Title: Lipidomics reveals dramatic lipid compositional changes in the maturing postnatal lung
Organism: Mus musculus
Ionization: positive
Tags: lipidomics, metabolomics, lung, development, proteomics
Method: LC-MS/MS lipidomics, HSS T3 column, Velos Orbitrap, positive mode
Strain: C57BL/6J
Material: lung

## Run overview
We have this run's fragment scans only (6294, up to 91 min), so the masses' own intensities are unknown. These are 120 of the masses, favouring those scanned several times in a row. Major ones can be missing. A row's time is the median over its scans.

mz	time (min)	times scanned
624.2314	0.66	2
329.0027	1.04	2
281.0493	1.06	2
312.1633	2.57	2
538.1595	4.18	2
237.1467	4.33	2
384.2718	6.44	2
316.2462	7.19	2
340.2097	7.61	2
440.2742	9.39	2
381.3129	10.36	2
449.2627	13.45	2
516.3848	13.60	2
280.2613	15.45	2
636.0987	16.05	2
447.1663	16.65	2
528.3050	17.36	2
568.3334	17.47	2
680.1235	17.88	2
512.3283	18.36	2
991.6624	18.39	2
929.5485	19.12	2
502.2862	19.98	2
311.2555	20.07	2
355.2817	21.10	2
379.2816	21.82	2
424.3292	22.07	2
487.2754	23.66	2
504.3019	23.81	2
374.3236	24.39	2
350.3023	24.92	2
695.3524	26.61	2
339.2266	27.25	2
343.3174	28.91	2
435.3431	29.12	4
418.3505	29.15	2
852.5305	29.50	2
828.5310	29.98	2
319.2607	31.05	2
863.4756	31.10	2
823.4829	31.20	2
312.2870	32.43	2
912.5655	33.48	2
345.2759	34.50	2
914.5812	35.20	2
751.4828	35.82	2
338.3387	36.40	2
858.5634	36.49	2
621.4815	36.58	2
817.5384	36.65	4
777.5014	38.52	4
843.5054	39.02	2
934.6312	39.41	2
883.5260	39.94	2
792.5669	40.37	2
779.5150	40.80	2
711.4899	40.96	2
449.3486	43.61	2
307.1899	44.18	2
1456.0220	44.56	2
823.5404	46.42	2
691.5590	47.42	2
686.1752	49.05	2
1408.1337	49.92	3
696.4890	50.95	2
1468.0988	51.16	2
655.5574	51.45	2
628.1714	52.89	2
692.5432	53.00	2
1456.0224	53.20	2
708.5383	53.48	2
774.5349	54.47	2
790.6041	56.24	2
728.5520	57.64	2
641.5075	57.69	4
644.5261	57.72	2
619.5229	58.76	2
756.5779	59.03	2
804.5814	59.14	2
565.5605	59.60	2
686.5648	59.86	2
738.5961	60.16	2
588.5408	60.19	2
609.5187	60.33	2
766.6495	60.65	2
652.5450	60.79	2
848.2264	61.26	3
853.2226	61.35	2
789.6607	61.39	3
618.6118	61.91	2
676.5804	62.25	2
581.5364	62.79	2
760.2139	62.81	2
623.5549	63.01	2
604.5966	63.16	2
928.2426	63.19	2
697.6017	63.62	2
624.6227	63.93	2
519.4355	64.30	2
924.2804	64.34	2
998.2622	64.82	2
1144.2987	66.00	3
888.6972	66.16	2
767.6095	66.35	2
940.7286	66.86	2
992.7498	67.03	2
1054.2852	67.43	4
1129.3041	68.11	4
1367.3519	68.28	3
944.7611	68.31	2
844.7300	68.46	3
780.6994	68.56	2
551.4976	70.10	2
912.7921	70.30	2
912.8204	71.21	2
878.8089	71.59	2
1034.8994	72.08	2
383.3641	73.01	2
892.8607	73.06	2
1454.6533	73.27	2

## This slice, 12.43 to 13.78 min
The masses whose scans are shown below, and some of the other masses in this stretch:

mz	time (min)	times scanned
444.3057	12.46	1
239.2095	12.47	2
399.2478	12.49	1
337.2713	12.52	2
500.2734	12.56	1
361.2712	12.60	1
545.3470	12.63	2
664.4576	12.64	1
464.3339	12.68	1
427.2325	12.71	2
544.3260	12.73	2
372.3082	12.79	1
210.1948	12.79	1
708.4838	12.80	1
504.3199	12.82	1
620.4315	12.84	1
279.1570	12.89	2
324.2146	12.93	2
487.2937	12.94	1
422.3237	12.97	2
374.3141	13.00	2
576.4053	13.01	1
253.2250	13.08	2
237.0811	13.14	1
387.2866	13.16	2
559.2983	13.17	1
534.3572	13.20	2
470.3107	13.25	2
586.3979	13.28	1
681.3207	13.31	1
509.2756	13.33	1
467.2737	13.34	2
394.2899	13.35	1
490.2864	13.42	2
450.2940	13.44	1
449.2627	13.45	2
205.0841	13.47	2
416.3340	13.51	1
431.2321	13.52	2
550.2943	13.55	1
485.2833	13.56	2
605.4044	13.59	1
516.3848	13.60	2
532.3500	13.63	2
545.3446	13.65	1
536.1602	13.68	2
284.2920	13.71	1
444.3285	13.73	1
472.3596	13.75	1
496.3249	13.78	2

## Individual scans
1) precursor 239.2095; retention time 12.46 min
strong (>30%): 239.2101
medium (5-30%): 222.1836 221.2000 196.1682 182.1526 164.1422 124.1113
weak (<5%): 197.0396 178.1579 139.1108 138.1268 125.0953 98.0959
Likely formula C14H26N2O ([M+H]+, ion C14H27N2O+). (p = 0.72).
Peaks:
98.0959 = C6H12N+
124.1113 = C8H14N+
125.0953 = C8H13O+
138.1268 = C9H16N+
139.1108 = C9H15O+
164.1422 = C11H18N+
178.1579 = C12H20N+
182.1526 = C11H20NO+
196.1682 = C12H22NO+
221.2000 = C14H25N2+
222.1836 = C14H24NO+
239.2101 = C14H27N2O+ precursor

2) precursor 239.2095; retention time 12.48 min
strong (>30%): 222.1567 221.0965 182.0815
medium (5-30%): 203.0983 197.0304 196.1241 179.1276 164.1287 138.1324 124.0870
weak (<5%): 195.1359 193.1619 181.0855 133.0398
Composition C14H27N2O+; not identified further. This scan alone may not settle the call. Much of the strong signal is not assigned to this ion.

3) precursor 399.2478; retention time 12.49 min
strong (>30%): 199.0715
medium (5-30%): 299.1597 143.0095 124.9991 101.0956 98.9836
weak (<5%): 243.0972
[M+H]+ of C18H39O7P. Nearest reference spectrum Tri(butoxyethyl)phosphate, CCCCOCCOP(=O)(OCCOCCCC)OCCOCCCC; the fit is partial, so an isomer is as likely. (Organic acids and derivatives > Organic phosphoric acids and derivatives).
Peaks:
98.9836 = H4O4P+
101.0956 = C6H13O+
124.9991 = C2H6O4P+
143.0095 = C2H8O5P+
199.0715 = C6H16O5P+
243.0972 = C8H20O6P+
299.1597 = C12H28O6P+

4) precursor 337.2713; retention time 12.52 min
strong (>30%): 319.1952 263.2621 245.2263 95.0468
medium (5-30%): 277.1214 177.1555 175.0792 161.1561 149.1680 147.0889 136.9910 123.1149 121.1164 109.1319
Composition C21H37O3+; not identified further. This scan alone may not settle the call. Much of the strong signal is not assigned to this ion.

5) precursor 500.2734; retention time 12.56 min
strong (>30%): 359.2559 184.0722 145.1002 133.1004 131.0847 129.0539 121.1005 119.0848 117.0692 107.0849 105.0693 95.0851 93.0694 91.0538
Composition C25H43NO7P+; not identified further. (p = 1.00). Class: Glycerophospholipids.
Peaks:
91.0538 = C7H7+
93.0694 = C7H9+
95.0851 = C7H11+
105.0693 = C8H9+
107.0849 = C8H11+
117.0692 = C9H9+
119.0848 = C9H11+
121.1005 = C9H13+
129.0539 = C6H9O3+
131.0847 = C10H11+
133.1004 = C10H13+
145.1002 = C11H13+
184.0722 = C5H15NO4P+
359.2559 = C23H35O3+

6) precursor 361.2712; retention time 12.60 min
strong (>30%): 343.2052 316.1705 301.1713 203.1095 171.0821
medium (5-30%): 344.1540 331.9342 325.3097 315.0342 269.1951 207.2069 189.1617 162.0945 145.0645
Ion formula probably C23H37O3+. Much of the strong signal is not assigned to this ion.

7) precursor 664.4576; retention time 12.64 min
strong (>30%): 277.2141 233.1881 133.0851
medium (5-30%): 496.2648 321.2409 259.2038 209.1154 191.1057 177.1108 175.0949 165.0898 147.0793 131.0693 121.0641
Likely formula C34H62O11 ([M+NH4]+, ion C34H66NO11+). (p = 0.97). Class: Benzene and substituted derivatives.
Candidates for C34H62O11 [M+NH4]+, with the chance of each:
Oxtoxynol-10, CC(C)(C)CC(C)(C)c1ccc(OCCOCCOCCOCCOCCOCCOCCOCCOCCOCCO)cc1: 0.47
CCCCCCCCc1ccc(OCCOCCOCCOCCOCCOCCOCCOCCOCCOCCO)cc1: 0.09
CCCCCC(C)(C)c1ccc(OCCOCCOCCOCCOCCOCCOCCOCCOCCOCCO)cc1: 0.03
not listed: 0.41
Peaks:
121.0641 = C8H9O+
131.0693 = C6H11O3+
133.0851 = C6H13O3+
147.0793 = C10H11O+
165.0898 = C10H13O2+
175.0949 = C8H15O4+
177.1108 = C8H17O4+
191.1057 = C12H15O2+
209.1154 = C12H17O3+
233.1881 = C16H25O+
259.2038 = C18H27O+
277.2141 = C18H29O2+
321.2409 = C20H33O3+

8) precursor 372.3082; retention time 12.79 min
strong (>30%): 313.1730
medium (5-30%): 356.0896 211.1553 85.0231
Ion formula probably C21H42NO4+. This scan alone may not settle the call. Much of the strong signal is not assigned to this ion.

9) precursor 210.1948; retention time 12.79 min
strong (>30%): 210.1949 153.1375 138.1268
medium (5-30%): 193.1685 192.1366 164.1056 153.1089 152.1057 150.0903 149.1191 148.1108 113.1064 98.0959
Likely formula C12H23N3 ([M+H]+, ion C12H24N3+). (p = 0.84).
Peaks:
98.0959 = C6H12N+
113.1064 = C6H13N2+
138.1268 = C9H16N+
149.1191 = C10H15N+•
153.1375 = C9H17N2+
193.1685 = C12H21N2+
210.1949 = C12H24N3+ precursor

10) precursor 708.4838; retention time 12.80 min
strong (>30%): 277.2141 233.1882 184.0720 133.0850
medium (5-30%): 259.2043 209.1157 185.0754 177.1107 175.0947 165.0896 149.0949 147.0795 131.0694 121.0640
By mass alone: 149.0949 C10H13O+, 133.0850 C6H13O3+, 131.0694 C6H11O3+, 121.0640 C8H9O+. No confident formula. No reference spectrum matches.

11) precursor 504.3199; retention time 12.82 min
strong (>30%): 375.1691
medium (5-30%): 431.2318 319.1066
Likely formula C29H43O4P ([M+NH4]+, ion C29H47NO4P+). (p = 0.73).
Candidates for C29H43O4P [M+NH4]+, with the chance of each:
CC(C)(C)c1cc2c(c(C(C)(C)C)c1)OP(=O)(O)Oc1c(cc(C(C)(C)C)cc1C(C)(C)C)C2: 0.36
not listed: 0.64
Peaks:
319.1066 = C17H20O4P+
375.1691 = C21H28O4P+
431.2318 = C25H36O4P+

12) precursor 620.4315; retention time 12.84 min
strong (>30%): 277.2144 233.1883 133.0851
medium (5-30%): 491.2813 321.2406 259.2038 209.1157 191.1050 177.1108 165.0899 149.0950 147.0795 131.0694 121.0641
Likely formula C32H58O10 ([M+NH4]+, ion C32H62NO10+). (p = 1.00). Class: Benzene and substituted derivatives.
Candidates for C32H58O10 [M+NH4]+, with the chance of each:
Igepal CA, CC(C)(C)CC(C)(C)c1ccc(OCCOCCOCCOCCOCCOCCOCCOCCOCCO)cc1: 0.44
CCCCCCCCc1ccc(OCCOCCOCCOCCOCCOCCOCCOCCOCCO)cc1: 0.14
not listed: 0.42
Peaks:
121.0641 = C8H9O+
131.0694 = C6H11O3+
133.0851 = C6H13O3+
147.0795 = C10H11O+
149.0950 = C10H13O+
165.0899 = C10H13O2+
177.1108 = C8H17O4+
191.1050 = C12H15O2+
209.1157 = C12H17O3+
233.1883 = C16H25O+
259.2038 = C18H27O+
277.2144 = C18H29O2+
321.2406 = C20H33O3+
491.2813 = C24H43O10+

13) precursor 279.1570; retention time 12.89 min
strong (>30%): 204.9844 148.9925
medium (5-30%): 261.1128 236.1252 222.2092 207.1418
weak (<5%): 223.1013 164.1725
Ion formula probably C16H23O4+. This scan alone may not settle the call. Much of the strong signal is not assigned to this ion.

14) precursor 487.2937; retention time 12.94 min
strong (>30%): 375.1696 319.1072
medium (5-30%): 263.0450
Likely formula C29H43O4P ([M+H]+, ion C29H44O4P+). (p = 0.94). Class: Organic phosphoric acids and derivatives.
Candidates for C29H43O4P [M+H]+, with the chance of each:
CC(C)(C)c1cc2c(c(C(C)(C)C)c1)OP(=O)(O)Oc1c(cc(C(C)(C)C)cc1C(C)(C)C)C2: 0.33
CC(C)(C)c1ccc2c(C(C)(C)C)c1Cc1c(C(C)(C)C)ccc(c1C(C)(C)C)OP(=O)(O)O2: 0.04
COP1(=O)Oc2c(cc(C(C)(C)C)cc2C(C)(C)C)-c2cc(C(C)(C)C)cc(C(C)(C)C)c2O1: 0.04
CC(C)(C)c1cc2c(c(C(C)(C)C)c1)Cc1c(cc(C(C)(C)C)cc1C(C)(C)C)OP(=O)(O)O2: 0.04
not listed: 0.55
Peaks:
263.0450 = C13H12O4P+
319.1072 = C17H20O4P+
375.1696 = C21H28O4P+

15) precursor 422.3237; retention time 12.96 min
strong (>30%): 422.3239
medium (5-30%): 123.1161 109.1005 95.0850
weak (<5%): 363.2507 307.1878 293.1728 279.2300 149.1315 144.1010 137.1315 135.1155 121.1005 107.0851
Composition C25H44NO4+; not identified further. (p = 0.99). Class: Fatty Acyls.
Peaks:
95.0850 = C7H11+
107.0851 = C8H11+
109.1005 = C8H13+
121.1005 = C9H13+
123.1161 = C9H15+
135.1155 = C10H15+
137.1315 = C10H17+
144.1010 = C7H14NO2+
149.1315 = C11H17+
279.2300 = C18H31O2+
293.1728 = C17H25O4+
307.1878 = C18H27O4+
363.2507 = C22H35O4+
422.3239 = C25H44NO4+ precursor

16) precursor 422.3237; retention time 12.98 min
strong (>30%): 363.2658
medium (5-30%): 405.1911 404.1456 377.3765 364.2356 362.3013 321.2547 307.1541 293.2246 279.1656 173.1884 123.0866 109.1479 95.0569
Composition C25H44NO4+; not identified further. This scan alone may not settle the call. Much of the strong signal is not assigned to this ion.

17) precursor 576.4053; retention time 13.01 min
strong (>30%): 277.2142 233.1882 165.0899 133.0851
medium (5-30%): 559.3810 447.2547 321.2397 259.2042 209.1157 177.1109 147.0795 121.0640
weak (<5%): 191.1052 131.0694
Tentatively Anapoe-X-114, CC(C)(C)CC(C)(C)c1ccc(OCCOCCOCCOCCOCCOCCOCCOCCO)cc1 (C30H54O9, [M+NH4]+). (p = 0.61). Class: Benzene and substituted derivatives.
Candidates for C30H54O9 [M+NH4]+, with the chance of each:
Anapoe-X-114, CC(C)(C)CC(C)(C)c1ccc(OCCOCCOCCOCCOCCOCCOCCOCCO)cc1: 0.61
not listed: 0.39
Peaks:
121.0640 = C8H9O+
131.0694 = C6H11O3+
133.0851 = C6H13O3+
147.0795 = C10H11O+
165.0899 = C10H13O2+
177.1109 = C8H17O4+
191.1052 = C12H15O2+
209.1157 = C12H17O3+
233.1882 = C16H25O+
259.2042 = C18H27O+
277.2142 = C18H29O2+
447.2547 = C22H39O9+
559.3810 = C30H55O9+

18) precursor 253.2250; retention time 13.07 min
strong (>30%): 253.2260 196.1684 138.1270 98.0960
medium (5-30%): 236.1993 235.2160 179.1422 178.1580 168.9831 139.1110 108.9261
Composition C15H29N2O+; not identified further. (p = 0.99).
Peaks:
98.0960 = C6H12N+
138.1270 = C9H16N+
139.1110 = C9H15O+
178.1580 = C12H20N+
179.1422 = C12H19O+
196.1684 = C12H22NO+
235.2160 = C15H27N2+
236.1993 = C15H26NO+
253.2260 = C15H29N2O+ precursor

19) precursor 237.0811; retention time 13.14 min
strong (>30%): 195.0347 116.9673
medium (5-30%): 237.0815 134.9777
Reads as inorganic or metal-containing ion. (p = 0.93)

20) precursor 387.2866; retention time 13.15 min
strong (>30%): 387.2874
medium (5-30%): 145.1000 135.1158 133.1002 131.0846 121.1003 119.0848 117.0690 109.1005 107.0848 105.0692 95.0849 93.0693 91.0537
Composition C25H39O3+; not identified further. (p = 0.99).
Peaks:
91.0537 = C7H7+
93.0693 = C7H9+
95.0849 = C7H11+
105.0692 = C8H9+
107.0848 = C8H11+
109.1005 = C8H13+
117.0690 = C9H9+
119.0848 = C9H11+
121.1003 = C9H13+
131.0846 = C10H11+
133.1002 = C10H13+
135.1158 = C10H15+
145.1000 = C11H13+
387.2874 = C25H39O3+ precursor

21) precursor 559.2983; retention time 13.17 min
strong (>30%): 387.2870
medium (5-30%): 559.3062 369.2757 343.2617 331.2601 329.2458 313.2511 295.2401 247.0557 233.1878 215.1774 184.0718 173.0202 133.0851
A weak lead: LPG 22:5, C28H47O9P, [M+H]+. (p = 0.54).
Peaks:
133.0851 = C6H13O3+
173.0202 = C3H10O6P+
215.1774 = C16H23+
233.1878 = C16H25O+
247.0557 = C6H16O8P+
295.2401 = C22H31+
313.2511 = C22H33O+
329.2458 = C22H33O2+
331.2601 = C22H35O2+
343.2617 = C23H35O2+
369.2757 = C25H37O2+
387.2870 = C25H39O3+

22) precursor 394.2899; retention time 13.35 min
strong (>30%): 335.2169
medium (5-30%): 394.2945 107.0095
Likely the lipid CAR 14:0 (C21H41NO4, [M+Na]+). (p = 0.81).
Peaks:
107.0095 = C4H4NaO2+
335.2169 = C18H32NaO4+
394.2945 = C21H41NNaO4+ precursor

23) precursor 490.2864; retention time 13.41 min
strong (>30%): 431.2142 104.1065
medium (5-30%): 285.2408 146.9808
[M+Na]+ of LPC 14:0, C22H46NO7P; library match, given at the level the spectrum supports. Compound class: lysophosphatidylcholine.
Peaks:
104.1065 = C5H14NO+
146.9808 = C2H5NaO4P+
285.2408 = C17H33O3+
431.2142 = C19H37NaO7P+

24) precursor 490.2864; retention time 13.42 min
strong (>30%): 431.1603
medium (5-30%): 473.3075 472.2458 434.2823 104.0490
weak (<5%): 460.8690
Composition C22H46NNaO7P+; not identified further. This scan alone may not settle the call. Much of the strong signal is not assigned to this ion.

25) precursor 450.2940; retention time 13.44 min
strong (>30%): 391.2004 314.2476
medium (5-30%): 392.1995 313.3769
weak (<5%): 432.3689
Composition C22H45NO6P+; not identified further. This scan alone may not settle the call.

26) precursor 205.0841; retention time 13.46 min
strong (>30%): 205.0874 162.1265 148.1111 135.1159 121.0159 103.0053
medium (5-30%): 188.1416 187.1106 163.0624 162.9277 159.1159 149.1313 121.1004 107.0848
Ion formula probably C12H13O3+. The call may need more than this one scan.

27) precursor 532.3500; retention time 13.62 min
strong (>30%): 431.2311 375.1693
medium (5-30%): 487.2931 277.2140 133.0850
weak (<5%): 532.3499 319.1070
Formula only (level 4): C31H50NO4P, [M+H]+.
Peaks:
319.1070 = C17H20O4P+
375.1693 = C21H28O4P+
431.2311 = C25H36O4P+
487.2931 = C29H44O4P+
532.3499 = C31H51NO4P+ precursor

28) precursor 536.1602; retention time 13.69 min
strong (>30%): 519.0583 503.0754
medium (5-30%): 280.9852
Reads as siloxane background ion. This scan alone may not settle the call. (p = 0.93)

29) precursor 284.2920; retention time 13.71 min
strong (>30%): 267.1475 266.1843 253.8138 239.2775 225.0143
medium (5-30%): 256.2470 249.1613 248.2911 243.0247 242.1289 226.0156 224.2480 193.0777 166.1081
Ion formula probably C18H38NO+. Much of the strong signal is not assigned to this ion.

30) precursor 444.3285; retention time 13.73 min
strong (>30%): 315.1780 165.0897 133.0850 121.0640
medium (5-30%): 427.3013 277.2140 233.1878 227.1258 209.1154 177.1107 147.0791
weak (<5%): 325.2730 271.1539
[M+NH4]+ of C24H42O6, probably CC(C)(C)CC(C)(C)c1ccc(OCCOCCOCCOCCOCCO)cc1. (p = 0.71). Class: Benzene and substituted derivatives.
Candidates for C24H42O6 [M+NH4]+, with the chance of each:
CC(C)(C)CC(C)(C)c1ccc(OCCOCCOCCOCCOCCO)cc1: 0.71
CCCCCC(C)(C)c1ccc(OCCOCCOCCOCCOCCO)cc1: 0.04
not listed: 0.25
Peaks:
121.0640 = C8H9O+
147.0791 = C10H11O+
165.0897 = C10H13O2+
209.1154 = C12H17O3+
227.1258 = C12H19O4+
233.1878 = C16H25O+
315.1780 = C16H27O6+
325.2730 = C20H37O3+
427.3013 = C24H43O6+

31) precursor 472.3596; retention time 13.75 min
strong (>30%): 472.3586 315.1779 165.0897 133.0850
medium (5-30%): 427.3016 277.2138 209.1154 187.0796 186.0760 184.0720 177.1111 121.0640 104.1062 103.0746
Likely formula C26H46O6 ([M+NH4]+, ion C26H50NO6+). (p = 0.82). Class: Benzene and substituted derivatives.
Candidates for C26H46O6 [M+NH4]+, with the chance of each:
CCOCCOCCOCCOCCOCCOc1ccc(C(C)(C)CC(C)(C)C)cc1: 0.11
CCCCCCCC(C)(C)c1ccc(OCCOCCOCCOCCOCCO)cc1 (in silico): 0.03
not listed: 0.86
Peaks:
103.0746 = C5H11O2+
121.0640 = C8H9O+
165.0897 = C10H13O2+
209.1154 = C12H17O3+
315.1779 = C16H27O6+
427.3016 = C24H43O6+
472.3586 = C26H50NO6+ precursor

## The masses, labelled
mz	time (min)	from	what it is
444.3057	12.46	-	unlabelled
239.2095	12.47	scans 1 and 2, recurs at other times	probably C14H26N2O [M+H]+ (perhaps background, or a peak's tail)
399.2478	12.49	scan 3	tentatively Tri(butoxyethyl)phosphate or an isomer, C18H39O7P [M+H]+, usually a lab contaminant
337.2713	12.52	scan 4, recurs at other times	probably C21H37O3+ (the spectrum may be mixed) (perhaps background, or a peak's tail)
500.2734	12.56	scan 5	C25H43NO7P+
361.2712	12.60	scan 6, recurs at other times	tentatively C23H37O3+ (the spectrum may be mixed) (perhaps background, or a peak's tail)
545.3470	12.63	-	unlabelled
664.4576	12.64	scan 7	probably C34H62O11 [M+NH4]+
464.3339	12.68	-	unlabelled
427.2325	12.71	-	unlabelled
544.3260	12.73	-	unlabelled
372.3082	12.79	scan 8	tentatively C21H42NO4+ (the spectrum may be mixed)
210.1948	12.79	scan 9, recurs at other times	probably C12H23N3 [M+H]+ (perhaps background, or a peak's tail)
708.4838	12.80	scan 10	unlabelled
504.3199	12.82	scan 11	probably C29H43O4P [M+NH4]+
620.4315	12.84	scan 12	probably C32H58O10 [M+NH4]+
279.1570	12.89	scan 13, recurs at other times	tentatively C16H23O4+ (the spectrum may be mixed) (perhaps background, or a peak's tail)
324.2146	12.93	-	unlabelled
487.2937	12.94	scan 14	probably C29H43O4P [M+H]+
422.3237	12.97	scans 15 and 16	C25H44NO4+
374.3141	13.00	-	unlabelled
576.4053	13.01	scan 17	tentatively Anapoe-X-114, C30H54O9 [M+NH4]+, usually a lab contaminant
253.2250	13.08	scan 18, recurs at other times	C15H29N2O+ (perhaps background, or a peak's tail)
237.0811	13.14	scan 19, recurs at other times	probably an inorganic or metal-containing ion (perhaps background, or a peak's tail)
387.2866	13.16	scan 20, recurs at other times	C25H39O3+ (perhaps background, or a peak's tail)
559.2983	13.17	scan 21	tentatively LPG 22:5, C28H47O9P [M+H]+
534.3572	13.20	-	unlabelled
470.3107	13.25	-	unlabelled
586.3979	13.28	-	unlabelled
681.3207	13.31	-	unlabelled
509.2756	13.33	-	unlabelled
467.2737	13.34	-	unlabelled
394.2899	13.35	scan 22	likely CAR 14:0, C21H41NO4 [M+Na]+
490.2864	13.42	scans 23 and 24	putatively LPC 14:0, C22H46NO7P [M+Na]+
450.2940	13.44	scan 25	probably C22H45NO6P+
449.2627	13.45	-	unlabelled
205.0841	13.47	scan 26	tentatively C12H13O3+
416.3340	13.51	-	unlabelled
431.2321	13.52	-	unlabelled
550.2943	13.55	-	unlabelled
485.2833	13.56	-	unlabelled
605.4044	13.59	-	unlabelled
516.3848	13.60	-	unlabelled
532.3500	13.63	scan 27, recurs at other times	probably C31H50NO4P [M+H]+ (perhaps background, or a peak's tail)
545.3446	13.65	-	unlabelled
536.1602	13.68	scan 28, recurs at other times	probably a siloxane background ion (perhaps background, or a peak's tail)
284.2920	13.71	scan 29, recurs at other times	tentatively C18H38NO+ (the spectrum may be mixed) (perhaps background, or a peak's tail)
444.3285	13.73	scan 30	likely CC(C)(C)CC(C)(C)c1ccc(OCCOCCOCCOCCOCCO)cc1, C24H42O6 [M+NH4]+, usually a lab contaminant
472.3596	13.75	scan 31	probably C26H46O6 [M+NH4]+
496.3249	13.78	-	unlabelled